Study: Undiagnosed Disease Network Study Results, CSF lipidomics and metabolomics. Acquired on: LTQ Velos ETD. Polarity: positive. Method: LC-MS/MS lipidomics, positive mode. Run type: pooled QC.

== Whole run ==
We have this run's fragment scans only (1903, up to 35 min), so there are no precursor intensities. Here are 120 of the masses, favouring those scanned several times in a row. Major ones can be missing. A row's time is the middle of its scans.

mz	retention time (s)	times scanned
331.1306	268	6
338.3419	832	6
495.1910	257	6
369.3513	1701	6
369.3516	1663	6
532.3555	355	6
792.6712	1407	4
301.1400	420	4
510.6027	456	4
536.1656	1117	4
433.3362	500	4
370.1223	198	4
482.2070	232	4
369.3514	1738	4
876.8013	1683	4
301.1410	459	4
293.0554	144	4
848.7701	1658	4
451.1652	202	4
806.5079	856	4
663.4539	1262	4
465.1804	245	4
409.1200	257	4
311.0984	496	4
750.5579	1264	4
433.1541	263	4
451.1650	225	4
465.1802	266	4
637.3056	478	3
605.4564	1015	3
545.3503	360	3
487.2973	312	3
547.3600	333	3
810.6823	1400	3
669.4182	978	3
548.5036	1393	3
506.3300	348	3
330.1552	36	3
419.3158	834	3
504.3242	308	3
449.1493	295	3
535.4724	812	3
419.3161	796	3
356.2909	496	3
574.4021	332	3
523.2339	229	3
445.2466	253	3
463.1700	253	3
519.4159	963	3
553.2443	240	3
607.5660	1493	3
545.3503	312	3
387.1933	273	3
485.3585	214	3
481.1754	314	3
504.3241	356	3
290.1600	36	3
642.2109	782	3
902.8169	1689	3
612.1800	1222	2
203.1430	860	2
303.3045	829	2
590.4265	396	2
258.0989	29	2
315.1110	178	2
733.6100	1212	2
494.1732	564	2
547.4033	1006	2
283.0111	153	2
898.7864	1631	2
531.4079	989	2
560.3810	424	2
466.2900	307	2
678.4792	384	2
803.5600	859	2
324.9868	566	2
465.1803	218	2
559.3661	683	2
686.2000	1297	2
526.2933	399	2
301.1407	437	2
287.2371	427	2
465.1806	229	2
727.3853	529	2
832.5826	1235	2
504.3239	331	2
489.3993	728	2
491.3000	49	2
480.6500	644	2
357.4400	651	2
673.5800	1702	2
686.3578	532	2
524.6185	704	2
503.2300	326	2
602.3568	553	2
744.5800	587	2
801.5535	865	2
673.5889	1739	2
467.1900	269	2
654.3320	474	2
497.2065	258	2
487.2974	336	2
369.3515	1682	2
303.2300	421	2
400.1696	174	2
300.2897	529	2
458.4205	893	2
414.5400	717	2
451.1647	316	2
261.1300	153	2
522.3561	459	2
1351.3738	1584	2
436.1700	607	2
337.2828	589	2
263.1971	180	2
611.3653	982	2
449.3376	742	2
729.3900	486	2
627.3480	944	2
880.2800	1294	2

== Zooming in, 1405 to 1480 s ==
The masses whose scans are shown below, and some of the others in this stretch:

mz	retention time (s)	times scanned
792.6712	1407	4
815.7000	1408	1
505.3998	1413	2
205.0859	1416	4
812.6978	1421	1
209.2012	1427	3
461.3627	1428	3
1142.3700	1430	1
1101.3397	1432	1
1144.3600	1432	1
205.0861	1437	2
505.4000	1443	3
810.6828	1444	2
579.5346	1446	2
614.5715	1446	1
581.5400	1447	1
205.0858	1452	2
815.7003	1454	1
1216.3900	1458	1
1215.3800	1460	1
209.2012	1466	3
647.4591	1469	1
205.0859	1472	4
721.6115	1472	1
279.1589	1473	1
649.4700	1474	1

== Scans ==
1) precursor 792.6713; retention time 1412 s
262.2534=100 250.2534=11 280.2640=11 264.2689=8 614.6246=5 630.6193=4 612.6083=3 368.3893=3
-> Tentatively the lipid HexCer 42:2;O2 (C48H91NO8, [M+H-H2O]+). Estimated probability 0.61.
Peak formulas, by exact mass:
  614.6246: C42H80NO+
  280.2640: C18H34NO+
  264.2689: C18H34N+
  262.2534: C18H32N+
  250.2534: C17H32N+

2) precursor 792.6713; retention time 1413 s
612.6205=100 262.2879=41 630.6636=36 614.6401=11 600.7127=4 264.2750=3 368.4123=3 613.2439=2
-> Tentatively the lipid HexCer 42:2;O2 (C48H91NO8, [M+H-H2O]+). This scan alone may not settle the call. Estimated probability 0.59.
Peak formulas, by exact mass:
  612.6205: C43H80O+•

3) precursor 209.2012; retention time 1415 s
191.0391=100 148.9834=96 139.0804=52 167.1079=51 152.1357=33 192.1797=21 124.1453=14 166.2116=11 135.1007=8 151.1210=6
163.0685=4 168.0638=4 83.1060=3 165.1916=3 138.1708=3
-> The ion is C13H25N2+. This scan alone may not settle the call. Some main peaks are unassigned, so the spectrum may be mixed.

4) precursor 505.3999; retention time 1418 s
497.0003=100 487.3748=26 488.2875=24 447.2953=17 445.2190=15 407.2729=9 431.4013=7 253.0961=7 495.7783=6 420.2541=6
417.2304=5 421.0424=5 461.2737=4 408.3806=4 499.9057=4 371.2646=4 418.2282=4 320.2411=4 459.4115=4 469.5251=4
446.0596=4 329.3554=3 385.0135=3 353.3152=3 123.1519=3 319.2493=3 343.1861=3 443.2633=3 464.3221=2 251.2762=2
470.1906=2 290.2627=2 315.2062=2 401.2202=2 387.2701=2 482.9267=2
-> Tentative composition C30H53N2O4+. This scan alone may not settle the call. Some main peaks are unassigned, so the spectrum may be mixed.

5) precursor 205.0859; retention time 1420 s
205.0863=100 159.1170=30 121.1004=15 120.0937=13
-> The ion is C12H13O3+. This scan alone may not settle the call.

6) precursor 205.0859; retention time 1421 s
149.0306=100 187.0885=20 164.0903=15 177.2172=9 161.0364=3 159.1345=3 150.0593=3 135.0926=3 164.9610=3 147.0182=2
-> The ion is C12H13O3+. This scan alone may not settle the call. Some main peaks are unassigned, so the spectrum may be mixed.

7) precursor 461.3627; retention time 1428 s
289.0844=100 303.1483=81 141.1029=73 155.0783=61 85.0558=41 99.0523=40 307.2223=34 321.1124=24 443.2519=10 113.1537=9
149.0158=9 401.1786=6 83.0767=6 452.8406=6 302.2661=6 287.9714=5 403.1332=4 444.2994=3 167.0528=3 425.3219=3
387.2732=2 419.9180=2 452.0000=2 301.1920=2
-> The ion is C29H49O4+. This scan alone may not settle the call. Some main peaks are unassigned, so the spectrum may be mixed.

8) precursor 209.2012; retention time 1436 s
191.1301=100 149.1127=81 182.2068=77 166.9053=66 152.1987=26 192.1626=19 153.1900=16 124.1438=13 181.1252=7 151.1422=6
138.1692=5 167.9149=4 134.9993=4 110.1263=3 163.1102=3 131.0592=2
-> The ion is C13H25N2+. This scan alone may not settle the call. Some main peaks are unassigned, so the spectrum may be mixed.

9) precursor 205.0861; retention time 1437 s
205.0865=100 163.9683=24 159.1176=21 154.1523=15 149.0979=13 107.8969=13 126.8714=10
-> Tentative composition C12H13O3+. This scan alone may not settle the call.

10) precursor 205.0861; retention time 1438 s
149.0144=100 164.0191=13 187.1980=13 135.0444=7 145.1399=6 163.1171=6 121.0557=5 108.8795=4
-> The ion is C12H13O3+. This scan alone may not settle the call. Some main peaks are unassigned, so the spectrum may be mixed.

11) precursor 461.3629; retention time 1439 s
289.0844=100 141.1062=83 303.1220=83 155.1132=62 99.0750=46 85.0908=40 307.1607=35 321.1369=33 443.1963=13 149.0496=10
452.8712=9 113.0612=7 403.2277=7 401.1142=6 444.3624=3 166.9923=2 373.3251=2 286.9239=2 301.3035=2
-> The ion is C29H49O4+. This scan alone may not settle the call. Some main peaks are unassigned, so the spectrum may be mixed.

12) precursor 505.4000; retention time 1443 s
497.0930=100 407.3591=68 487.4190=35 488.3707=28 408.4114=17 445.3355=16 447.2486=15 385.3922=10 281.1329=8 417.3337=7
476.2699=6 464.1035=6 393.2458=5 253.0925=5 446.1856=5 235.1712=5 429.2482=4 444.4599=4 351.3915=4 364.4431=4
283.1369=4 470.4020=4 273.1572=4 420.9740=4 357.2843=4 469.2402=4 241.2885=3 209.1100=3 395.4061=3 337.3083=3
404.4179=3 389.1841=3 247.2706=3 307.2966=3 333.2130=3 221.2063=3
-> Tentative composition C30H53N2O4+. This scan alone may not settle the call.

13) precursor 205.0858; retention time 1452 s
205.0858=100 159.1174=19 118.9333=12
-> The ion is C12H13O3+. This scan alone may not settle the call.

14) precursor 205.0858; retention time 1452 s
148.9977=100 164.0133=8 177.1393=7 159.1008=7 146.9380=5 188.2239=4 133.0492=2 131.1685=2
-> Tentative composition C12H13O3+. This scan alone may not settle the call. Some main peaks are unassigned, so the spectrum may be mixed.

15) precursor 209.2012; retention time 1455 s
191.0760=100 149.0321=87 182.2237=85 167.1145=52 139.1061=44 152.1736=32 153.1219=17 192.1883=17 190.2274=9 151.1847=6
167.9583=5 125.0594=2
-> The ion is C13H25N2+. This scan alone may not settle the call. Some main peaks are unassigned, so the spectrum may be mixed.

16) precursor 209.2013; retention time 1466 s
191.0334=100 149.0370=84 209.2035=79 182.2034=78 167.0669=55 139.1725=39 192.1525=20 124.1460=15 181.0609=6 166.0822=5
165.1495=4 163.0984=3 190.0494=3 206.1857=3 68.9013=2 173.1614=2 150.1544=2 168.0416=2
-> The ion is C13H25N2+. This scan alone may not settle the call. Some main peaks are unassigned, so the spectrum may be mixed.

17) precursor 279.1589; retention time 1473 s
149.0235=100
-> Likely formula C16H22O4 ([M+H]+, ion C16H23O4+). Estimated probability 0.78.
Possible structures for C16H22O4 [M+H]+ (probability):
  Dibutyl phthalate, CCCCOC(=O)c1ccccc1C(=O)OCCCC: 30%
  Diisobutyl phthalate, CC(C)COC(=O)c1ccccc1C(=O)OCC(C)C: 6%
  Octyl hydrogen phthalate, CCCCCCCCOC(=O)c1ccccc1C(=O)O: 6%
  not listed: 58%
Peak formulas, by exact mass:
  149.0235: C8H5O3+

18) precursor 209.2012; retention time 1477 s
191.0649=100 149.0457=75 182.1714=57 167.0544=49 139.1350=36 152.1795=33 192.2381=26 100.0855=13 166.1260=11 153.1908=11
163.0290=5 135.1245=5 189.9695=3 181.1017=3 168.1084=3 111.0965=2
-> The ion is C13H25N2+. This scan alone may not settle the call. Some main peaks are unassigned, so the spectrum may be mixed.

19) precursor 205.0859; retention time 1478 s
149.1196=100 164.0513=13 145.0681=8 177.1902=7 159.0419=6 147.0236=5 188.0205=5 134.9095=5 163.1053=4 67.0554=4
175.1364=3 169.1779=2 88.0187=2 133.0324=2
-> The ion is C12H13O3+. This scan alone may not settle the call. Some main peaks are unassigned, so the spectrum may be mixed.

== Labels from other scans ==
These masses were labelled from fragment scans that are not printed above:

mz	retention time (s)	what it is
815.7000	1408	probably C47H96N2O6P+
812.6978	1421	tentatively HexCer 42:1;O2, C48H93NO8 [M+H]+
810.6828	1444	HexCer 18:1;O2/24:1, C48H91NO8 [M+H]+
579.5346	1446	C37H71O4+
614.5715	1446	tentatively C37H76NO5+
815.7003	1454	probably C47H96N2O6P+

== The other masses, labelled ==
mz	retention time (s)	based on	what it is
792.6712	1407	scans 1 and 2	tentatively HexCer 42:2;O2, C48H91NO8 [M+H-H2O]+
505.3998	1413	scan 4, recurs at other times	tentatively C30H53N2O4+ (the spectrum may be mixed) (perhaps background, or a peak's tail)
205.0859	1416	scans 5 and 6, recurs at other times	probably C12H13O3+ (perhaps background, or a peak's tail)
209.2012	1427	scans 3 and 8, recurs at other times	probably C13H25N2+ (the spectrum may be mixed) (perhaps background, or a peak's tail)
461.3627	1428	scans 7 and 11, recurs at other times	probably C29H49O4+ (the spectrum may be mixed) (perhaps background, or a peak's tail)
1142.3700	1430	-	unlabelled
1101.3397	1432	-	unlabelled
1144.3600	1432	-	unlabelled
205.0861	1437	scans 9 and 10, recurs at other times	tentatively C12H13O3+ (perhaps background, or a peak's tail)
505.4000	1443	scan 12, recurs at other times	tentatively C30H53N2O4+ (perhaps background, or a peak's tail)
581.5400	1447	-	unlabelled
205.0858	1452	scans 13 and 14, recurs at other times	probably C12H13O3+ (perhaps background, or a peak's tail)
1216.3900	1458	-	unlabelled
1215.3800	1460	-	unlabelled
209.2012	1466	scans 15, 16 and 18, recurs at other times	probably C13H25N2+ (the spectrum may be mixed) (perhaps background, or a peak's tail)
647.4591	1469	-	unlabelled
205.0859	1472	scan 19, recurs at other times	probably C12H13O3+ (the spectrum may be mixed) (perhaps background, or a peak's tail)
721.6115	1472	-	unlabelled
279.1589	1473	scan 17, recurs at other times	probably C16H22O4 [M+H]+ (perhaps background, or a peak's tail)
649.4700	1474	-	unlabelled